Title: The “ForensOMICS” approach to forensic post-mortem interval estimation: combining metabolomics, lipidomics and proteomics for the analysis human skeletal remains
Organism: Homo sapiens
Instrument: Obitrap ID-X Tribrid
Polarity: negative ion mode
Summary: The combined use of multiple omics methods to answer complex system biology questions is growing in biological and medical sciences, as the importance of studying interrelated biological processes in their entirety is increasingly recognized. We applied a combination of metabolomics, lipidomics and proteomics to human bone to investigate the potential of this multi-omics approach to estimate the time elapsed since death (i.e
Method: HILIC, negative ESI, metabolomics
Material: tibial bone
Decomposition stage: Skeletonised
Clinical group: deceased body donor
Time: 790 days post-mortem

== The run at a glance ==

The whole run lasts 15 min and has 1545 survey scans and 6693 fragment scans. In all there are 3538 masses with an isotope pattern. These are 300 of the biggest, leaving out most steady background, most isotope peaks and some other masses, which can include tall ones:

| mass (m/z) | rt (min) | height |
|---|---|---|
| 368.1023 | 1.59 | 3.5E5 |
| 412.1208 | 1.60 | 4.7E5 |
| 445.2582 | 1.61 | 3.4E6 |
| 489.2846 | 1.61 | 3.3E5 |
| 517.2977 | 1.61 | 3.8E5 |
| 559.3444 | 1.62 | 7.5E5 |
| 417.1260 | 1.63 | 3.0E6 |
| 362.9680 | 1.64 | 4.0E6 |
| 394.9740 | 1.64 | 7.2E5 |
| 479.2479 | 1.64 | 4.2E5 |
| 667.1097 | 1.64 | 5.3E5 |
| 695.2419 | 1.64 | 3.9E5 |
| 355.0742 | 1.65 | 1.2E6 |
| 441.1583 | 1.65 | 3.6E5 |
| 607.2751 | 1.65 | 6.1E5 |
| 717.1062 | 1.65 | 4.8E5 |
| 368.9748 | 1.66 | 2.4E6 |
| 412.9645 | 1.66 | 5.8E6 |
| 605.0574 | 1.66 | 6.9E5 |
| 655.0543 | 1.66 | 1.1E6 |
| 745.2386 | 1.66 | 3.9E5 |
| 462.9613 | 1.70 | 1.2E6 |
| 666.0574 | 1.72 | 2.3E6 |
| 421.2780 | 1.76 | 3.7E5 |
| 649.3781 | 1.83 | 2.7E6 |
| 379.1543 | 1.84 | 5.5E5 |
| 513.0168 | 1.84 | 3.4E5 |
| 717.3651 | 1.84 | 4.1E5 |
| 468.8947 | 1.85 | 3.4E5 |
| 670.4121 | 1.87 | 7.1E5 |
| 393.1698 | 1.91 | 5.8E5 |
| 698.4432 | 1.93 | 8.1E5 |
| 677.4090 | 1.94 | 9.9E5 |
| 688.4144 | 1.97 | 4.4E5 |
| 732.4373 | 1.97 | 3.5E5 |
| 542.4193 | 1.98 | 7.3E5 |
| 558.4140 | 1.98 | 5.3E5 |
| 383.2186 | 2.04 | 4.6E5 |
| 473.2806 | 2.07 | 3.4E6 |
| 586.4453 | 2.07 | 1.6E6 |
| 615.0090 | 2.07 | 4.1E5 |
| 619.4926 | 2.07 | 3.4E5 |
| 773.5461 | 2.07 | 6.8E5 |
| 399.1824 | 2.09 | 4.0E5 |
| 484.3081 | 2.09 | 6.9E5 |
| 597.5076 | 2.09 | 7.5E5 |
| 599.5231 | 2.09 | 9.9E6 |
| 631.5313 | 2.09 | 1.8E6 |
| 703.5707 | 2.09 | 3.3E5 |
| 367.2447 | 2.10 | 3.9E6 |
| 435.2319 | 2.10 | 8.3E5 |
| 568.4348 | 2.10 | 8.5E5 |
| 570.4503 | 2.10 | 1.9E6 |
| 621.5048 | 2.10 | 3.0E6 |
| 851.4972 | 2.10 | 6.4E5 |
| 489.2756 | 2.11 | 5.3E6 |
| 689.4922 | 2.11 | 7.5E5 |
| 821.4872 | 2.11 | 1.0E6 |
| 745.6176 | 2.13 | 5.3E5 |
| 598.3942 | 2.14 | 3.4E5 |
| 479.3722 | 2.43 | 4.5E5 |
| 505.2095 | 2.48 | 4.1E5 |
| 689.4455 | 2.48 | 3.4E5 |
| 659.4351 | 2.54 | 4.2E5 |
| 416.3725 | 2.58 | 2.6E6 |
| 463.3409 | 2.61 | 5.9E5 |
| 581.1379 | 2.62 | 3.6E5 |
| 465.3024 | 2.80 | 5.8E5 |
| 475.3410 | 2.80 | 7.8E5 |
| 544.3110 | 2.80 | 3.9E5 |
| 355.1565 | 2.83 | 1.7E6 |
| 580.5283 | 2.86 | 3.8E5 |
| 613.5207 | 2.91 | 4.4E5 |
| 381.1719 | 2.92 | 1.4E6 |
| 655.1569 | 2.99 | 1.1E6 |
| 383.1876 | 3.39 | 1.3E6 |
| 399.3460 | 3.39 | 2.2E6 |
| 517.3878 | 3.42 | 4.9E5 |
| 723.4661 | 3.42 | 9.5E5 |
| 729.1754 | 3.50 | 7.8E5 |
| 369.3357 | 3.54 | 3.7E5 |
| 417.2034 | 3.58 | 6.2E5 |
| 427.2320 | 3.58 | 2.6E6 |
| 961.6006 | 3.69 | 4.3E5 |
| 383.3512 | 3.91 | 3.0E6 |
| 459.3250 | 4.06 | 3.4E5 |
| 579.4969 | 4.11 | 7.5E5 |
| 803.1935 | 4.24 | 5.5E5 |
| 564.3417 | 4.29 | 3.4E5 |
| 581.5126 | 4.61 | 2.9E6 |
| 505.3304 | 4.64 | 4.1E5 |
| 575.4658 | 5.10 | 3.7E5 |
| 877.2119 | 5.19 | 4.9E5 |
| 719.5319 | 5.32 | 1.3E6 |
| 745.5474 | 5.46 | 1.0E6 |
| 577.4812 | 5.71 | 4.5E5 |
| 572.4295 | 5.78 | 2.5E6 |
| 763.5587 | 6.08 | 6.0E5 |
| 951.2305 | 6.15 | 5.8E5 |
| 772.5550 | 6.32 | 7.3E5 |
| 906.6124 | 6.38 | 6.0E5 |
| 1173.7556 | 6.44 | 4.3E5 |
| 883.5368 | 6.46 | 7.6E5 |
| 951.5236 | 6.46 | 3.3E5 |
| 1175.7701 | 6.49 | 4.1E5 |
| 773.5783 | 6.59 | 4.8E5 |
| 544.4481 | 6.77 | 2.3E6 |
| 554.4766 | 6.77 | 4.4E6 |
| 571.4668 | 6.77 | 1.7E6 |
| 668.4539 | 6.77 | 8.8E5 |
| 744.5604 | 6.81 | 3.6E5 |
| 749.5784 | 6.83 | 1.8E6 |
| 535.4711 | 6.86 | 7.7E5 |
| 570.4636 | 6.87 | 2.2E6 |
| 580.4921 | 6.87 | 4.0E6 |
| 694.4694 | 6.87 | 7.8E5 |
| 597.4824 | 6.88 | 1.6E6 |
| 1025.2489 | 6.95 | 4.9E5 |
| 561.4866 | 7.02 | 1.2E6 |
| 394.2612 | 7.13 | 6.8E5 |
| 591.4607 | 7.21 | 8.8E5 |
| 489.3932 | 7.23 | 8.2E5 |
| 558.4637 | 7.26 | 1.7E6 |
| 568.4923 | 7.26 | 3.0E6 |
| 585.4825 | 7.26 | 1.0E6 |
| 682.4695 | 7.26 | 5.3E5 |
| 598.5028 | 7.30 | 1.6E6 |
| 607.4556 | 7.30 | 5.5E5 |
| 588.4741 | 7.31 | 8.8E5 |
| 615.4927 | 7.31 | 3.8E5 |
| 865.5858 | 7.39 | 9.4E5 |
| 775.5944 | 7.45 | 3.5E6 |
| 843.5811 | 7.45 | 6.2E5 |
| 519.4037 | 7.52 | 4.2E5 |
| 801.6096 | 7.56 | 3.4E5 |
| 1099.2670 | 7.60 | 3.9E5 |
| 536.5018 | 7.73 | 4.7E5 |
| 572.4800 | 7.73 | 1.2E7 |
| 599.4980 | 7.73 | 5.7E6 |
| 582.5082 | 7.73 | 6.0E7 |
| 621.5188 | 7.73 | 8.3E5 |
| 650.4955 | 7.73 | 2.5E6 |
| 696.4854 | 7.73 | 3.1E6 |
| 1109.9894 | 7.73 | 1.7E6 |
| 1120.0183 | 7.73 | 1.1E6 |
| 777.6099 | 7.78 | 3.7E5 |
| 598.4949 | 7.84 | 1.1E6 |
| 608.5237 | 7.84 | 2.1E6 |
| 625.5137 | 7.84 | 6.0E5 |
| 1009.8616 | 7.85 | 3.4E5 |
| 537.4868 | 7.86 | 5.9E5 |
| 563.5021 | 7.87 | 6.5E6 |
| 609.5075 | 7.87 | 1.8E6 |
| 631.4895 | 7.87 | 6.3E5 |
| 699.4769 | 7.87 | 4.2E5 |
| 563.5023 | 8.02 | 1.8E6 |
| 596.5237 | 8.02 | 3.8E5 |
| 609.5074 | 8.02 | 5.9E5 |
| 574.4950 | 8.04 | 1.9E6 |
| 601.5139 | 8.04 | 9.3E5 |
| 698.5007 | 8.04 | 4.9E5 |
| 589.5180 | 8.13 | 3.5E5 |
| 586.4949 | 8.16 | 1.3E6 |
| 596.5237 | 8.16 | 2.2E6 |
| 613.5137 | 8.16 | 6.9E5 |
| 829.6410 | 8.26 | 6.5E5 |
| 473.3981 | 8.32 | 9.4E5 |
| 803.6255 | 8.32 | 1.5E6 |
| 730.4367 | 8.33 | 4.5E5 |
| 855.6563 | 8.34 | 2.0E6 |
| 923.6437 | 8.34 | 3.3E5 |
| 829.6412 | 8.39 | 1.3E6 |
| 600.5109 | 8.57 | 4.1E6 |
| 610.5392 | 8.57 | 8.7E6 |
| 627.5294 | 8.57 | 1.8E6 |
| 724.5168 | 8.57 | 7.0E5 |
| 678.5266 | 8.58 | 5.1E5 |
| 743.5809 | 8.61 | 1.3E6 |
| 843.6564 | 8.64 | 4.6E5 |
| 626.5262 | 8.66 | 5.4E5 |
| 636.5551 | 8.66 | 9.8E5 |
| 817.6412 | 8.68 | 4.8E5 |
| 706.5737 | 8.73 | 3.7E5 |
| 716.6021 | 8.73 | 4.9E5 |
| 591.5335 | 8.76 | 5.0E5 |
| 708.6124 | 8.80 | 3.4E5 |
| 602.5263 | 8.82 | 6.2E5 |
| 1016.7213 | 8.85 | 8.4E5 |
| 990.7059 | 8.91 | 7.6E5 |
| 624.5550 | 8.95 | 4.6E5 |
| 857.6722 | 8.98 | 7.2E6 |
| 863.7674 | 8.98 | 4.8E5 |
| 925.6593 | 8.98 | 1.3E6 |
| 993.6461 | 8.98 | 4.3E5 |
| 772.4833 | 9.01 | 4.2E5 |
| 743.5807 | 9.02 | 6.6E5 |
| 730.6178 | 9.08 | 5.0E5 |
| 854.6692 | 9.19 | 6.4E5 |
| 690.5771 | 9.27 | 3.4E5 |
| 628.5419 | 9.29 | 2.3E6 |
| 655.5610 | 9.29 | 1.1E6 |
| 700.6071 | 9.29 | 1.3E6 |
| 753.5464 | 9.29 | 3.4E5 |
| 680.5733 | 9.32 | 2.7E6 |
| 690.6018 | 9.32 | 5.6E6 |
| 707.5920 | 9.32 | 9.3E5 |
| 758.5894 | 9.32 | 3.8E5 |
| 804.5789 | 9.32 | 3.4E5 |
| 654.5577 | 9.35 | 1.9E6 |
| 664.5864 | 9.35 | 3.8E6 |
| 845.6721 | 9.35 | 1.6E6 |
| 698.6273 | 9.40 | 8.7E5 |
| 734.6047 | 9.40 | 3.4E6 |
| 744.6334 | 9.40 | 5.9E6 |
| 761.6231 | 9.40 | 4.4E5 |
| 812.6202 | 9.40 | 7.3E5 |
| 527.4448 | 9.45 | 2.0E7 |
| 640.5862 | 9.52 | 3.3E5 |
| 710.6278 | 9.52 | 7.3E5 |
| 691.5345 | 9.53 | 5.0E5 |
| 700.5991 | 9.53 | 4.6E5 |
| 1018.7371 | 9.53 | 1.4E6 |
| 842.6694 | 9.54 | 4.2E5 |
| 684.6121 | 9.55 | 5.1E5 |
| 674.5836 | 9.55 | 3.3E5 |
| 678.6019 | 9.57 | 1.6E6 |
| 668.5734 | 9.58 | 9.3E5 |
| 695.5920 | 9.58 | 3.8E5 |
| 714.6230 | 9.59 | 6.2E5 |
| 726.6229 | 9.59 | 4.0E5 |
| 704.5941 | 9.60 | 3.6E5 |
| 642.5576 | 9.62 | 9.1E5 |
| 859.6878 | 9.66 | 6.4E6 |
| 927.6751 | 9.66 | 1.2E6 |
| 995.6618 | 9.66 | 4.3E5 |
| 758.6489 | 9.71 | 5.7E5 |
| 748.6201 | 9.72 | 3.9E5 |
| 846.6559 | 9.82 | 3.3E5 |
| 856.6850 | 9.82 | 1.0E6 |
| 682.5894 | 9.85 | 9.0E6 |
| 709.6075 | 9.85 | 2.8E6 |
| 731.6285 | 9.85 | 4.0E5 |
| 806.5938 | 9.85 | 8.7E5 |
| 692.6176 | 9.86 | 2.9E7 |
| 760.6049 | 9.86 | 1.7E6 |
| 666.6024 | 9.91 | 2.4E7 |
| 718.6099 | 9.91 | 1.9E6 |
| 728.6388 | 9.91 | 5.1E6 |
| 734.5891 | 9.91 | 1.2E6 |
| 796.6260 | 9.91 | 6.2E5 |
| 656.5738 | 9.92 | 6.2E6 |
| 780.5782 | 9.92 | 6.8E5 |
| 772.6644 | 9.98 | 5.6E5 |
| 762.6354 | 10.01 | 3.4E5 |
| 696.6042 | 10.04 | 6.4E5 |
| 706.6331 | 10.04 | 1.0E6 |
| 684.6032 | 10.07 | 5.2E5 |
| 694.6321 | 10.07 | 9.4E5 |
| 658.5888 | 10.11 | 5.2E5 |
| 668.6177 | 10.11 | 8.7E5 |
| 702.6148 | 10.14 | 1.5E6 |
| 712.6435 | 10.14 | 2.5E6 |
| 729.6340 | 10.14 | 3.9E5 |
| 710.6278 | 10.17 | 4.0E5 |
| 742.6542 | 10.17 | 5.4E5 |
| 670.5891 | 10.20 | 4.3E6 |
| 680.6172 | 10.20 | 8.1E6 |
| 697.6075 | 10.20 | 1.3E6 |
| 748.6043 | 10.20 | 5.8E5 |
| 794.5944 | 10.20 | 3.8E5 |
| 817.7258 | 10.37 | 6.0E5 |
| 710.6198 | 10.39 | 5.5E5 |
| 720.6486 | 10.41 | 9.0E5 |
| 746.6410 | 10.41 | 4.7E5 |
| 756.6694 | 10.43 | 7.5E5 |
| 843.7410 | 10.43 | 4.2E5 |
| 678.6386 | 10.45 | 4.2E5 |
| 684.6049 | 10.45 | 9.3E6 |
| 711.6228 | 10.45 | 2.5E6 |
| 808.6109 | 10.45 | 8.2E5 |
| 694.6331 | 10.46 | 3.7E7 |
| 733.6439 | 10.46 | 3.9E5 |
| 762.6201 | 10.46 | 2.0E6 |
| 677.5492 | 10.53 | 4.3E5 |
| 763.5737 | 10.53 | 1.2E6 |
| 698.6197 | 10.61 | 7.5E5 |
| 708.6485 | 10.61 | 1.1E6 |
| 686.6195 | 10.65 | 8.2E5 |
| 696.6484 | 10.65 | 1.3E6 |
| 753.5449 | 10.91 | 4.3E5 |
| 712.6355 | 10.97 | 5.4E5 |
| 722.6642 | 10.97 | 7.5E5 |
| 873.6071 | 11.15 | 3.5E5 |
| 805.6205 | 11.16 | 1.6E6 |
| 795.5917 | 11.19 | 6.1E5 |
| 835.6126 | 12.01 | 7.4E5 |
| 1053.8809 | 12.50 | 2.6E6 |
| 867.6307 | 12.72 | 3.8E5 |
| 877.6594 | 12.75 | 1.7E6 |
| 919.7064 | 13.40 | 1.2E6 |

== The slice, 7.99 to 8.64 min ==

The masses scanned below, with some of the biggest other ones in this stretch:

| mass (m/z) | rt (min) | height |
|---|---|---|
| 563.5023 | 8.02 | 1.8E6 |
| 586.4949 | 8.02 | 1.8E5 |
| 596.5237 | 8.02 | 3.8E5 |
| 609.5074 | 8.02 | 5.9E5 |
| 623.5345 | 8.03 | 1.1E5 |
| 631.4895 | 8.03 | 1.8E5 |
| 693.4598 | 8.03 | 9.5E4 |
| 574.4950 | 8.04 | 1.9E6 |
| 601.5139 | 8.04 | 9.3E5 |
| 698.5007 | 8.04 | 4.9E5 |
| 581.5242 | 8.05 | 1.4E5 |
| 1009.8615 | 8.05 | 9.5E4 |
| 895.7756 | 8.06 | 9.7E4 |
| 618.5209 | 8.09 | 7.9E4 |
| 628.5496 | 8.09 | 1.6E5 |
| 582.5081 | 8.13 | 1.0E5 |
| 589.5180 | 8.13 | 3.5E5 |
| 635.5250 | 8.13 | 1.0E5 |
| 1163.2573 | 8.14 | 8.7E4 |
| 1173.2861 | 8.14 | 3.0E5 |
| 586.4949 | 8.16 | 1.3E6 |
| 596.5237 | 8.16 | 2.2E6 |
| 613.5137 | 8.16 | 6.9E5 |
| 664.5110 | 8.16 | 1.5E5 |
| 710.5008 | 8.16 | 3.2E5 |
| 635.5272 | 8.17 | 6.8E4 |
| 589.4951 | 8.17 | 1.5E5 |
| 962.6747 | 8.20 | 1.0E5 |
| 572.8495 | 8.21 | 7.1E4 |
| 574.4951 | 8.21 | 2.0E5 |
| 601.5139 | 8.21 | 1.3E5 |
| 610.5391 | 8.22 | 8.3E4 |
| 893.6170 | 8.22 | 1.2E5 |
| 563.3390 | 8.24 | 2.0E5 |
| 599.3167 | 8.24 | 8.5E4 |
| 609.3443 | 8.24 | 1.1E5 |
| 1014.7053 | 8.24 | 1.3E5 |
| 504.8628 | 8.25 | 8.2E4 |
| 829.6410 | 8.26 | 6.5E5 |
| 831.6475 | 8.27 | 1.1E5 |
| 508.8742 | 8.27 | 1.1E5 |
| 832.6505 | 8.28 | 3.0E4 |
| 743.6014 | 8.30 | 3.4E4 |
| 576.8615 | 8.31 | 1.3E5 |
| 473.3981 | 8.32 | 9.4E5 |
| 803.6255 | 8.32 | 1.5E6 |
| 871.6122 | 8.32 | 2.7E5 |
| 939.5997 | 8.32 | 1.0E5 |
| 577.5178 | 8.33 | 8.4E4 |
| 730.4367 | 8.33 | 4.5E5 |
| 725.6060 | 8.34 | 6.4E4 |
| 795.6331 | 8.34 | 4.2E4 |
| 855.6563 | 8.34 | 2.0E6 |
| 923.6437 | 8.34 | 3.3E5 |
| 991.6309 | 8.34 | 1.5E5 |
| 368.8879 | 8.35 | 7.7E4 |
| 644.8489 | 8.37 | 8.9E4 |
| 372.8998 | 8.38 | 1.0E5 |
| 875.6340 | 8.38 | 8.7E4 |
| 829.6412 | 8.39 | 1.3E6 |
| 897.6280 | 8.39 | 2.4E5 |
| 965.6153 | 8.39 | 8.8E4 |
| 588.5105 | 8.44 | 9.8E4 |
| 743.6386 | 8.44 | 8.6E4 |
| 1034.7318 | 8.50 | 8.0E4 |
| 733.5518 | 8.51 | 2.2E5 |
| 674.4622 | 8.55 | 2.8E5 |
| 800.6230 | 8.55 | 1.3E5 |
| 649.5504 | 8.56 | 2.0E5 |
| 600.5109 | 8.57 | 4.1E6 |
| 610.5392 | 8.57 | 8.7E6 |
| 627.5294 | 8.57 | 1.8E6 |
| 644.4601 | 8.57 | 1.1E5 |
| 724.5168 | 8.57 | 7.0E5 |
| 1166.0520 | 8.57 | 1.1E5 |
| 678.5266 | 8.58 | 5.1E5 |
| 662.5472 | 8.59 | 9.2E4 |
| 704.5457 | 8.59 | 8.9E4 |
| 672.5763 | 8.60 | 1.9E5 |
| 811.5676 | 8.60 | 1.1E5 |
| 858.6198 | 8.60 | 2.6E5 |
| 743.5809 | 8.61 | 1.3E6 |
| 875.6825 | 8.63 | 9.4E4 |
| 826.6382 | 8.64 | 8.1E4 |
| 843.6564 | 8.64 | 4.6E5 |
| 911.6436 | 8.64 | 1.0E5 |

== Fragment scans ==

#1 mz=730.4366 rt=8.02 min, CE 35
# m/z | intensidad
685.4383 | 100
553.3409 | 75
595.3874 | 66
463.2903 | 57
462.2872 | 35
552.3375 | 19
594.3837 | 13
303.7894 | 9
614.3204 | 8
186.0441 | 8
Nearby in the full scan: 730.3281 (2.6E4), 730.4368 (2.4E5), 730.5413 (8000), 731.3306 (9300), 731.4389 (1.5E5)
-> Ranked ion formulas (unconfirmed): C37H64NO13- 0.35.

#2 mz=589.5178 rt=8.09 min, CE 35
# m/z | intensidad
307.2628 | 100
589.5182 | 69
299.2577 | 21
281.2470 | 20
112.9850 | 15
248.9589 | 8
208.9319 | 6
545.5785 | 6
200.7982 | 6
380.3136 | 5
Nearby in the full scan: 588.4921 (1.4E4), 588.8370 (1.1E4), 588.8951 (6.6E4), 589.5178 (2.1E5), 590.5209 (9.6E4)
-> The ion is C38H69O4-. A better scan would help confirm this. Confidence 0.98.
Fragment ions: 281.2470 C18H33O2-; 299.2577 C18H35O3-; 307.2628 C20H35O2-; 589.5182 C38H69O4- precursor

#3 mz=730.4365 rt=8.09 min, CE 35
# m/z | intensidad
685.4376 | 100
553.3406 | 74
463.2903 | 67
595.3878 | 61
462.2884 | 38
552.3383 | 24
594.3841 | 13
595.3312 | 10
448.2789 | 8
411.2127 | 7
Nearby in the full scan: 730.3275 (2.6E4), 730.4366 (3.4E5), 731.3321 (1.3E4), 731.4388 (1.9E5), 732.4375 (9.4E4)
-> Ranked ion formulas (unconfirmed): C37H64NO13- 0.46.

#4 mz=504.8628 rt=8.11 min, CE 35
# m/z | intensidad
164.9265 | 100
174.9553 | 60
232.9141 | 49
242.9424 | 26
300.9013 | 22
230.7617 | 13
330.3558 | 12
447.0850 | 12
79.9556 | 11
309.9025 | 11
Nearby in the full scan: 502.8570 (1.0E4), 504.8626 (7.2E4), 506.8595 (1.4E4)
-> Reads as inorganic or metal-containing ion. Confidence 0.80.

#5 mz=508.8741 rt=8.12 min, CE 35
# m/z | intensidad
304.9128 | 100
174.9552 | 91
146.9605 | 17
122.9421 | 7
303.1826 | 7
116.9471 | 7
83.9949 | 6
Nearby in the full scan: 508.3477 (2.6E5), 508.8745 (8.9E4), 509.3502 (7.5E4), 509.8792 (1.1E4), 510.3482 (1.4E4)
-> Reads as inorganic or metal-containing ion. Confidence 0.80. The spectrum may be mixed.

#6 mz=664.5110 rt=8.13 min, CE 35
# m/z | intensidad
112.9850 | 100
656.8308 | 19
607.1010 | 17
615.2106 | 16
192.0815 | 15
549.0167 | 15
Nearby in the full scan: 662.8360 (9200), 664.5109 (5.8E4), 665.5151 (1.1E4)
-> Tentative composition C37H71NNaO7-. This ion alone may not settle the call. Confidence 0.89.
Fragment ions: 112.9850 C2H2NaO4-; 192.0815 C14H10N-

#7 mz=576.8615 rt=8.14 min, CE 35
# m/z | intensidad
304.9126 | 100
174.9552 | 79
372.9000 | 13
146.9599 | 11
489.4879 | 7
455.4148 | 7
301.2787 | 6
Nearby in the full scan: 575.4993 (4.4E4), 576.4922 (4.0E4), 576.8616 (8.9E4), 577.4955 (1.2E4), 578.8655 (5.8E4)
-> Reads as inorganic or metal-containing ion. Confidence 0.80.

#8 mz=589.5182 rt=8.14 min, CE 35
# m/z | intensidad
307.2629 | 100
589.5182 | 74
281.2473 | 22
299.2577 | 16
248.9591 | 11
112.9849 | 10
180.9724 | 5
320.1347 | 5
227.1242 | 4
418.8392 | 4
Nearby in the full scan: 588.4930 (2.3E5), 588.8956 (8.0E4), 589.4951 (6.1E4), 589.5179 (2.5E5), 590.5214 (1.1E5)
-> The ion is C38H69O4-. A better scan would help confirm this. Confidence 0.98.
Fragment ions: 281.2473 C18H33O2-; 299.2577 C18H35O3-; 307.2629 C20H35O2-; 589.5182 C38H69O4- precursor

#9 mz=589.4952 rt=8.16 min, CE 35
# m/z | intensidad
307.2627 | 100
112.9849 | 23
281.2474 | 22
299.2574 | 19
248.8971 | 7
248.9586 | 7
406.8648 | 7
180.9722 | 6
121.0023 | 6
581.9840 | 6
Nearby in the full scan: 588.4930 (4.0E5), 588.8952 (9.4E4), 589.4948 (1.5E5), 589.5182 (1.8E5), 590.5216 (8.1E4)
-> Ranked ion formulas (unconfirmed): C36H65N2O4- 0.22. The spectrum may be mixed.

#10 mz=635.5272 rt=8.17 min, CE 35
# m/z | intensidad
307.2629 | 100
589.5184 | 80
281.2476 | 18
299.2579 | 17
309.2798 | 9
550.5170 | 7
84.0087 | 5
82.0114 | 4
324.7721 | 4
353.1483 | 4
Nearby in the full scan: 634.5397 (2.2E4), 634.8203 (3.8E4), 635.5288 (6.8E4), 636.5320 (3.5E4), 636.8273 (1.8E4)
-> Tentative composition C39H71O6-. This ion alone may not settle the call. Confidence 0.85.
Fragment ions: 281.2476 C18H33O2-; 299.2579 C18H35O3-; 307.2629 C20H35O2-; 309.2798 C20H37O2-; 589.5184 C38H69O4- (loss of CH2O2)

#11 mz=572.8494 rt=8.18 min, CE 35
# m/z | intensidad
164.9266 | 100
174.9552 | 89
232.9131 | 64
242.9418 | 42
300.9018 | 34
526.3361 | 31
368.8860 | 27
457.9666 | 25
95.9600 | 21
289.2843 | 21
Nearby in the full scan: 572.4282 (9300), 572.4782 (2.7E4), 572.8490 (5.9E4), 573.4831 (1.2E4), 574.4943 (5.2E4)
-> Reads as inorganic or metal-containing ion. Confidence 0.80.

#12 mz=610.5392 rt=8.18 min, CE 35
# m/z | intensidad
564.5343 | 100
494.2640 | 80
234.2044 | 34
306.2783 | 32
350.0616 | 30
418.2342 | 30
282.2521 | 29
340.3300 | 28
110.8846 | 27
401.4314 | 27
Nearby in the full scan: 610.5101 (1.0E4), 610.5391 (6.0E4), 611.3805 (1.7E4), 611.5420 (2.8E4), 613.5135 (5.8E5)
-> Tentative composition C37H72NO5-. Some main peaks are unassigned, so the spectrum may be mixed.

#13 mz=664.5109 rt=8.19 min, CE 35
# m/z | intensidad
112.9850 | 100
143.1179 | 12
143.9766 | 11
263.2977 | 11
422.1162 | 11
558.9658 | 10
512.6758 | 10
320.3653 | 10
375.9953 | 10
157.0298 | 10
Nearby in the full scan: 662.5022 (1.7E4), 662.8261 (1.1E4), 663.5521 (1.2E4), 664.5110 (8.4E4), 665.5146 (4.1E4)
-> Comes out with scan 12, and the two masses fit one molecule, C35H69NO3, as [M+CH3COO]- there and [M+CF3COO]- here. Going by this scan only: Tentative composition C37H71NNaO7-. This ion alone may not settle the call. Confidence 0.89.
Fragment ions: 112.9850 C2H2NaO4-

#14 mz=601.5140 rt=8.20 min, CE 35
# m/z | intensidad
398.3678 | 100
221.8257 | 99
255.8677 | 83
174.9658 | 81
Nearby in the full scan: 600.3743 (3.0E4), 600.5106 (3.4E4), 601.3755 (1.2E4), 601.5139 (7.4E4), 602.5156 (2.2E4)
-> Reads as inorganic or metal-containing ion. Confidence 0.65.

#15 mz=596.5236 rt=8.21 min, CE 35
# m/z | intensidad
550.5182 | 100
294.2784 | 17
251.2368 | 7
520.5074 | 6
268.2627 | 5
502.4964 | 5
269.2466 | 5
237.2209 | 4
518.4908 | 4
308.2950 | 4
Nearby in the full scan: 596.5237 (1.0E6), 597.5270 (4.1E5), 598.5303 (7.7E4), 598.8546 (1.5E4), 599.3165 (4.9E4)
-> Elutes with scan 12, and together they fit one molecule, C35H69NO3, as [M+CH3COO]- there and [M+HCOO]- here. Tentative: Cer 35:1;O2 (C35H69NO3, [M+HCOO]-).
Fragment ions: 237.2209 C16H29O-; 251.2368 C17H31O-; 268.2627 C17H34NO-; 269.2466 C17H33O2-; 294.2784 C19H36NO-; 502.4964 C34H64NO- (loss of C2H6O4); 550.5182 C35H68NO3- (loss of CH2O2)

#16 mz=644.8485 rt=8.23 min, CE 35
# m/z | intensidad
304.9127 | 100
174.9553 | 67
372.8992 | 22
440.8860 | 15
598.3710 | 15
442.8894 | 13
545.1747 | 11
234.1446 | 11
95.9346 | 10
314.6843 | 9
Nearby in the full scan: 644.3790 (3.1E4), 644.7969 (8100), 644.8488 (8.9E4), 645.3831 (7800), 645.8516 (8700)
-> Reads as inorganic or metal-containing ion. Confidence 0.80.

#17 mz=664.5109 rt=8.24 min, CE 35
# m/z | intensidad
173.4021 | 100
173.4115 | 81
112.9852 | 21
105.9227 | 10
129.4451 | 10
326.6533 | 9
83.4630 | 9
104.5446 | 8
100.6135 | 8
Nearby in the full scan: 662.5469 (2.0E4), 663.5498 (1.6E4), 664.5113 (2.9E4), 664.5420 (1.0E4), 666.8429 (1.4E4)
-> Comes out with scan 15, and together they fit one molecule, C35H69NO3, as [M+HCOO]- there and [M+HCOO+HCOONa]- here. The ion is then C37H71NNaO7-.

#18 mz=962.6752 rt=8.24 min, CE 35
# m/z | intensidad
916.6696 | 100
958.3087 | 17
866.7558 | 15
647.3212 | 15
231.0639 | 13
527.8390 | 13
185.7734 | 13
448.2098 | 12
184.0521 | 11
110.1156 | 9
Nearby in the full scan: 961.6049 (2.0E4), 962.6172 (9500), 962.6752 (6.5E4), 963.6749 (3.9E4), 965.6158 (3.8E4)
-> Tentative composition C51H96NO15-. A better scan would help confirm this. Confidence 0.74.
Fragment ions: 231.0639 C13H11O4-; 448.2098 C27H30NO5-; 916.6696 C50H94NO13- (loss of CH2O2)

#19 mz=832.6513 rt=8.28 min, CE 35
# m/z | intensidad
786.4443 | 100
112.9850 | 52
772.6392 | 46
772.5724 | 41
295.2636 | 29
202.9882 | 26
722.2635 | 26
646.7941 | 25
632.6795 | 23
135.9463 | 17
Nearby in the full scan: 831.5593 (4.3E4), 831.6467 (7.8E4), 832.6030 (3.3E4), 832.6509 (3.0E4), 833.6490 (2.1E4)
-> Tentative composition C46H90NO11-. Some main peaks are unassigned, so the spectrum may be mixed. The spectrum may be mixed.

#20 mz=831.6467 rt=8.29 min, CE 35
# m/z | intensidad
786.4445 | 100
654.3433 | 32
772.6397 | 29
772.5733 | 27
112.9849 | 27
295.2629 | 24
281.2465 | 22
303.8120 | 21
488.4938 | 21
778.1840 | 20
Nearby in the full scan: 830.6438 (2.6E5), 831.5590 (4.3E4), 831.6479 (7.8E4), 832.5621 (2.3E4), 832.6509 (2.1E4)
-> Tentative composition C46H90N2O8P-. What was isolated is the M+2 isotope of that ion.

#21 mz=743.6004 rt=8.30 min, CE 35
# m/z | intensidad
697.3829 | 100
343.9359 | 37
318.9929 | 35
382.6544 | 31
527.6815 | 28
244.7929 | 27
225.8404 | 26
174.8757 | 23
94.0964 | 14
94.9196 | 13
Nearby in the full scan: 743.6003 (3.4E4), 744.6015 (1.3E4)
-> Tentative composition C42H84N2O6P-. This ion alone may not settle the call. Some main peaks are unassigned, so the spectrum may be mixed.

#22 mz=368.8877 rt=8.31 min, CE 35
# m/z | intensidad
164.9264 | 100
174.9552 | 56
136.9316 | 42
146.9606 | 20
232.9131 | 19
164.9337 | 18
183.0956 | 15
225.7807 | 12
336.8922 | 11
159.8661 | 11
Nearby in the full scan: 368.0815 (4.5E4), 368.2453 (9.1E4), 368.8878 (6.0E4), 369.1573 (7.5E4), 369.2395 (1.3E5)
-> Reads as inorganic or metal-containing ion. Confidence 0.80. The spectrum may be mixed.

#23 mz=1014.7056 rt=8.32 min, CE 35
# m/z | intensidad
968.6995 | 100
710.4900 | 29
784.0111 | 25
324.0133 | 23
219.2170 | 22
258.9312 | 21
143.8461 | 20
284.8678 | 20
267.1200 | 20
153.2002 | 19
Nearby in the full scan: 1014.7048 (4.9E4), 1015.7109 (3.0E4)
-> Tentative composition C59H101NO10P-. A better scan would help confirm this. Some main peaks are unassigned, so the spectrum may be mixed.

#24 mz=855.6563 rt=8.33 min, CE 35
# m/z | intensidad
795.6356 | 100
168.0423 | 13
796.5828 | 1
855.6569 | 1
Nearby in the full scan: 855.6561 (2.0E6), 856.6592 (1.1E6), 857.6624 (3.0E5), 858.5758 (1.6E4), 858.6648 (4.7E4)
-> Tentative composition C48H92N2O8P-. A better scan would help confirm this. Confidence 0.83.
Fragment ions: 168.0423 C4H11NO4P-; 795.6356 C46H88N2O6P- (loss of C2H4O2); 855.6569 C48H92N2O8P- precursor

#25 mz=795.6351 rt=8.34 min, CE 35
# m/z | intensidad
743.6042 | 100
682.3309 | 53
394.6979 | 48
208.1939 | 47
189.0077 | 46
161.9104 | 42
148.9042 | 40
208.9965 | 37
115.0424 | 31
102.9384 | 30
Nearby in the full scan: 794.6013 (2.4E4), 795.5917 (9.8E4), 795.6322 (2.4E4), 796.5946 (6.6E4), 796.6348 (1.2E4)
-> Comes out with scan 24, whose fragments include this mass, so it may be a piece broken off in the ion source. From this scan alone: Tentative composition C46H88N2O6P-. This ion alone may not settle the call. Confidence 0.80. The spectrum may be mixed.
Fragment ions: 189.0077 C5H6N2O4P-; 208.9965 C4H6N2O6P-; 743.6042 C42H84N2O6P- (loss of C4H4)

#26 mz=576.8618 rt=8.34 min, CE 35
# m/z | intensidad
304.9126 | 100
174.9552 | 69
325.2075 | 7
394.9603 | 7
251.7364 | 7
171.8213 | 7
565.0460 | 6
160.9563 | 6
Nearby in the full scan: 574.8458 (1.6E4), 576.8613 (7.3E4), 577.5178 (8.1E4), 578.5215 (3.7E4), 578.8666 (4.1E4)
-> Reads as inorganic or metal-containing ion. Confidence 0.65.

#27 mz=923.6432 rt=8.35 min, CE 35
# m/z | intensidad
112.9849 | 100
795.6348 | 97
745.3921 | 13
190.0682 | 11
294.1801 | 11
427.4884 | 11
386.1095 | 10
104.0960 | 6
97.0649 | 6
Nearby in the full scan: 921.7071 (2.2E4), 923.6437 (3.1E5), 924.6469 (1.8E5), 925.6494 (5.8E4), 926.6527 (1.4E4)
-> Tentative composition C49H93N2NaO10P-. This ion alone may not settle the call. Confidence 0.82.
Fragment ions: 97.0649 C6H9O-; 112.9849 C2H2NaO4-; 190.0682 C5H13NNaO5-

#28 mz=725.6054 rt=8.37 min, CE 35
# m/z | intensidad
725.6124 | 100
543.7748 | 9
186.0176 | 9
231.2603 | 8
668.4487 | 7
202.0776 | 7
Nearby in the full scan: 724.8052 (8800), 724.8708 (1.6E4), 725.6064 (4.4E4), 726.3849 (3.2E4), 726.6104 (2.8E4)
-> Tentative composition C47H81O5-. A better scan would help confirm this.

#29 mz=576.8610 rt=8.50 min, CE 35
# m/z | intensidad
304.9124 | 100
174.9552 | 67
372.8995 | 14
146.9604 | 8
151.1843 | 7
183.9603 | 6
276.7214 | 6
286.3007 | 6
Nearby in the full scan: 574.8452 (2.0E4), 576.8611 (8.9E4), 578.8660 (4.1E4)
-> Reads as inorganic or metal-containing ion. Confidence 0.80.

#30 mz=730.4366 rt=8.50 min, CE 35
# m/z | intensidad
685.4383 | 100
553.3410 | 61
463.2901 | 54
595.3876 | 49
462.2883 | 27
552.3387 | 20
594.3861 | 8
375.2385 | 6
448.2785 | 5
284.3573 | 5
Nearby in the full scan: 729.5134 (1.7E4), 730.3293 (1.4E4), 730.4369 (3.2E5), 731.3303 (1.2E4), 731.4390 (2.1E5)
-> Ranked ion formulas (unconfirmed): C37H64NO13- 0.21.

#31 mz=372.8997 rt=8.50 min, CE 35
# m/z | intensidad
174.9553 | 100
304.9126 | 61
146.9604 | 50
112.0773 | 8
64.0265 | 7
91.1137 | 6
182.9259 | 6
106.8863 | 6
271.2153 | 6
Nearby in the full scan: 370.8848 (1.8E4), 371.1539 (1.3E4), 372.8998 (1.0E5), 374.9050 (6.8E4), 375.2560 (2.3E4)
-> Reads as inorganic or metal-containing ion. Confidence 0.80.

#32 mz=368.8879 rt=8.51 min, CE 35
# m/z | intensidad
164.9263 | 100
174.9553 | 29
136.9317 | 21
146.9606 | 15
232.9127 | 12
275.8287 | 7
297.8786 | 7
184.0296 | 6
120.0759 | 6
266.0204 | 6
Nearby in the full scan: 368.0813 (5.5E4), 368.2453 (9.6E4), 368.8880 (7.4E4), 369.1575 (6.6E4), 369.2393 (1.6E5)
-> Reads as inorganic or metal-containing ion. Confidence 0.80. The spectrum may be mixed.

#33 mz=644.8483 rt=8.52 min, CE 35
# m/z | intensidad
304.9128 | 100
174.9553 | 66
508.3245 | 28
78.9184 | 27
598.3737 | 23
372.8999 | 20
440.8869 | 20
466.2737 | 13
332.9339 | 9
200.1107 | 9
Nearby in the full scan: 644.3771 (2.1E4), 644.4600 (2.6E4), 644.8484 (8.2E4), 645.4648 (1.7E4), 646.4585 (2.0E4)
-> Reads as inorganic or metal-containing ion. Confidence 0.80.

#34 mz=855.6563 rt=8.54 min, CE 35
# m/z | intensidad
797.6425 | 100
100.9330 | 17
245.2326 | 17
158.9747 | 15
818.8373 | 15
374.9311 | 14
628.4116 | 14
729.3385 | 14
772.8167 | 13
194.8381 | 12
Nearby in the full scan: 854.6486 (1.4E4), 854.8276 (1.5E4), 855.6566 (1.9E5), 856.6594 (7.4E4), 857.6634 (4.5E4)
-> Tentative composition C48H92N2O8P-. A better scan would help confirm this. Confidence 0.83.
Fragment ions: 797.6425 C47H90O7P- (loss of CH2N2O)

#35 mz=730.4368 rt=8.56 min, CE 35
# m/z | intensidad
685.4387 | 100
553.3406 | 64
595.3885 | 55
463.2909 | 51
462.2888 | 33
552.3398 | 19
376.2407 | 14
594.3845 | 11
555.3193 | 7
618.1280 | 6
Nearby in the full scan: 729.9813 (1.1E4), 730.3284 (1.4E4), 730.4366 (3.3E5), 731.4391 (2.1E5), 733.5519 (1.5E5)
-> Ranked ion formulas (unconfirmed): C37H64NO13- 0.19.

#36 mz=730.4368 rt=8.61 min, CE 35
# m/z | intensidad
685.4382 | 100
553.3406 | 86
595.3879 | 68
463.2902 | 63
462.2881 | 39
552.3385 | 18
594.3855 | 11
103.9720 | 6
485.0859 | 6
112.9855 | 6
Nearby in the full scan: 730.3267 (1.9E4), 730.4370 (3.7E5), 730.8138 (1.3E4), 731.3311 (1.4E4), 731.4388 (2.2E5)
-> Ranked ion formulas (unconfirmed): C37H64NO13- 0.43.

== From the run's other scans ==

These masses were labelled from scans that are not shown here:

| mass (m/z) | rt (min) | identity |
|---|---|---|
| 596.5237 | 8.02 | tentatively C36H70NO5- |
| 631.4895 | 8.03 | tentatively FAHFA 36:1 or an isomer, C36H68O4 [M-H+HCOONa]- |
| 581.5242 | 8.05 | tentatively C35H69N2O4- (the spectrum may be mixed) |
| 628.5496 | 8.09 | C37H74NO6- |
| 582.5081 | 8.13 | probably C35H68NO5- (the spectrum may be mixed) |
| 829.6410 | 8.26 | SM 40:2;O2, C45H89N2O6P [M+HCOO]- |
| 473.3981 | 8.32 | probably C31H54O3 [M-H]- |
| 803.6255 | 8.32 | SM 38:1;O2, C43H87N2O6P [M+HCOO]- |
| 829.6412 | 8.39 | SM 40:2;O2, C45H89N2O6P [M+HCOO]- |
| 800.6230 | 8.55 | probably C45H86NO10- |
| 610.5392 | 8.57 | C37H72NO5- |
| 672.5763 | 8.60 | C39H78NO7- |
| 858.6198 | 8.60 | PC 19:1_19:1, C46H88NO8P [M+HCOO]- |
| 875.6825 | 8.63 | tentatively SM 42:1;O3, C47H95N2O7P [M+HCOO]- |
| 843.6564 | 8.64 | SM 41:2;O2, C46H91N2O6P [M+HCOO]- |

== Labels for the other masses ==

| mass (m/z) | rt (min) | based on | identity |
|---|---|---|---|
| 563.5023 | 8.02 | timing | probably [M-H]- of the molecule that gives 631.4895 (tentatively FAHFA 36:1 or an isomer) |
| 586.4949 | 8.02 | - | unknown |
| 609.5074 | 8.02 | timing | probably [M+HCOO]- of the molecule that gives 631.4895 (tentatively FAHFA 36:1 or an isomer) |
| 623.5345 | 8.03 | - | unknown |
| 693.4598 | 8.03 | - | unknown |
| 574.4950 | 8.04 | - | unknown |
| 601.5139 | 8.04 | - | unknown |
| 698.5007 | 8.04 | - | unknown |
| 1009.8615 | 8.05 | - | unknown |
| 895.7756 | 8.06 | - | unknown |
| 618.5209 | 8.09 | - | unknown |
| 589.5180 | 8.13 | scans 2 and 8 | probably C38H69O4- |
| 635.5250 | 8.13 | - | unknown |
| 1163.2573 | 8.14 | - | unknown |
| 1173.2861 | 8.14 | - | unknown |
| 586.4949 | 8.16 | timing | probably [M+Cl]- of the molecule that gives 596.5237 (tentatively Cer 35:1;O2 or an isomer) |
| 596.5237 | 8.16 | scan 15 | tentatively Cer 35:1;O2 or an isomer, C35H69NO3 [M+HCOO]- |
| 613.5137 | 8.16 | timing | probably [M+NO3]- of the molecule that gives 596.5237 (tentatively Cer 35:1;O2 or an isomer) |
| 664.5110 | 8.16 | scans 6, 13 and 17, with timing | probably [M+HCOO+HCOONa]- of the molecule that gives 596.5237 (tentatively Cer 35:1;O2 or an isomer) |
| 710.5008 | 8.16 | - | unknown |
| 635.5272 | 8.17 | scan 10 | tentatively C39H71O6- |
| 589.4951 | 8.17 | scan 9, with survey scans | probably an isotope peak of 586.4949 |
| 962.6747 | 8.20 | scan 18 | tentatively C51H96NO15- |
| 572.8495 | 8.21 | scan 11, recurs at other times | probably an inorganic or metal-containing ion (perhaps background, or a peak's tail) |
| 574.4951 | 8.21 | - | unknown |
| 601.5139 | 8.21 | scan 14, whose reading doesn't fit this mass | unknown |
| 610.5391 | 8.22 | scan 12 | tentatively C37H72NO5- (the spectrum may be mixed) |
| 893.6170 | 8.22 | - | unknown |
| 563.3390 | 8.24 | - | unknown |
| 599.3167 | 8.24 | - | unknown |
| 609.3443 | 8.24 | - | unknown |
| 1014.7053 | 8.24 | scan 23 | tentatively C59H101NO10P- (the spectrum may be mixed) |
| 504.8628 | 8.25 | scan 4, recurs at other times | probably an inorganic or metal-containing ion (perhaps background, or a peak's tail) |
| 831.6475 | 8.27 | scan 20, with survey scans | probably an isotope peak of 829.6410 |
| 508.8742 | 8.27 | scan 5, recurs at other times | probably an inorganic or metal-containing ion (perhaps background, or a peak's tail) |
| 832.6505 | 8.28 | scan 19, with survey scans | probably an isotope peak of 829.6410, and not the ion that its scan alone suggests |
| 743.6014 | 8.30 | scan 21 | tentatively C42H84N2O6P- (the spectrum may be mixed) |
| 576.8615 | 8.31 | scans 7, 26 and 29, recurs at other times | probably an inorganic or metal-containing ion (perhaps background, or a peak's tail) |
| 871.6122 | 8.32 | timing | probably [M+HCOO+HCOONa]- of the molecule that gives 803.6255 (SM 38:1;O2) |
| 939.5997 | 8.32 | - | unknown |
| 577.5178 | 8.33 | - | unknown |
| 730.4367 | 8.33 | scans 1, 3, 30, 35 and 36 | unknown |
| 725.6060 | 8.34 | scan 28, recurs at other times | tentatively C47H81O5- (perhaps background, or a peak's tail) |
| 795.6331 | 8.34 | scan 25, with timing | C46H88N2O6P-, probably an in-source fragment of the molecule that gives 855.6563 (tentatively C48H92N2O8P-) |
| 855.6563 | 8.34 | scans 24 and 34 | tentatively C48H92N2O8P- |
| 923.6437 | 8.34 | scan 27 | tentatively C49H93N2NaO10P- |
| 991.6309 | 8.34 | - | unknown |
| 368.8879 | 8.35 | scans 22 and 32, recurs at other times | probably an inorganic or metal-containing ion (perhaps background, or a peak's tail) |
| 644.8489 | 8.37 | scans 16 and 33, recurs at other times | probably an inorganic or metal-containing ion (perhaps background, or a peak's tail) |
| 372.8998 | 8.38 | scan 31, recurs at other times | probably an inorganic or metal-containing ion (perhaps background, or a peak's tail) |
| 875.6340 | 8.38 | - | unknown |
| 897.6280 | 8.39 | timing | probably [M+HCOO+HCOONa]- of the molecule that gives 829.6412 (SM 40:2;O2) |
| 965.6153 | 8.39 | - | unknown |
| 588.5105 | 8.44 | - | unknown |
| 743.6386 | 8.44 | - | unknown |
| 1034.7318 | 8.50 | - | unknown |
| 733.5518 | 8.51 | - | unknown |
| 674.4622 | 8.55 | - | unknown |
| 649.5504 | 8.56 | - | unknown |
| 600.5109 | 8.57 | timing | probably [M+Cl]- of the molecule that gives 610.5392 (C36H71NO3) |
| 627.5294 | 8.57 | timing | probably [M+NO3]- of the molecule that gives 610.5392 (C36H71NO3) |
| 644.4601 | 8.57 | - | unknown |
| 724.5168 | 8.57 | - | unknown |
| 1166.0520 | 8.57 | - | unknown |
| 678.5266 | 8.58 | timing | probably [M+HCOO+HCOONa]- of the molecule that gives 610.5392 (C36H71NO3) |
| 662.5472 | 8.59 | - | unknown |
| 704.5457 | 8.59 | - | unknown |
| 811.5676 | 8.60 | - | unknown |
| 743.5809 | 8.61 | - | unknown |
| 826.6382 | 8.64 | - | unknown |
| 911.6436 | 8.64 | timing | probably [M+HCOO+HCOONa]- of the molecule that gives 843.6564 (SM 41:2;O2) |

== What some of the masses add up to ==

- At 8.03 min, 3 masses probably come from one molecule, tentatively FAHFA 36:1 or an isomer (C36H68O4): 631.4895 [M-H+HCOONa]-, 563.5023 [M-H]- and 609.5074 [M+HCOO]-.
- At 8.16 min, 4 masses probably come from one molecule, tentatively Cer 35:1;O2 or an isomer (C35H69NO3): 596.5237 [M+HCOO]-, 586.4949 [M+Cl]-, 613.5137 [M+NO3]- and 664.5110 [M+HCOO+HCOONa]-.
- At 8.32 min, 2 masses probably come from one molecule, SM 38:1;O2 (C43H87N2O6P): 803.6255 [M+HCOO]- and 871.6122 [M+HCOO+HCOONa]-.
- At 8.39 min, 2 masses probably come from one molecule, SM 40:2;O2 (C45H89N2O6P): 829.6412 [M+HCOO]- and 897.6280 [M+HCOO+HCOONa]-.
- At 8.57 min, 4 masses probably come from one molecule, C36H71NO3: 610.5392 [M+HCOO]-, 600.5109 [M+Cl]-, 627.5294 [M+NO3]- and 678.5266 [M+HCOO+HCOONa]-.
- At 8.64 min, 2 masses probably come from one molecule, SM 41:2;O2 (C46H91N2O6P): 843.6564 [M+HCOO]- and 911.6436 [M+HCOO+HCOONa]-.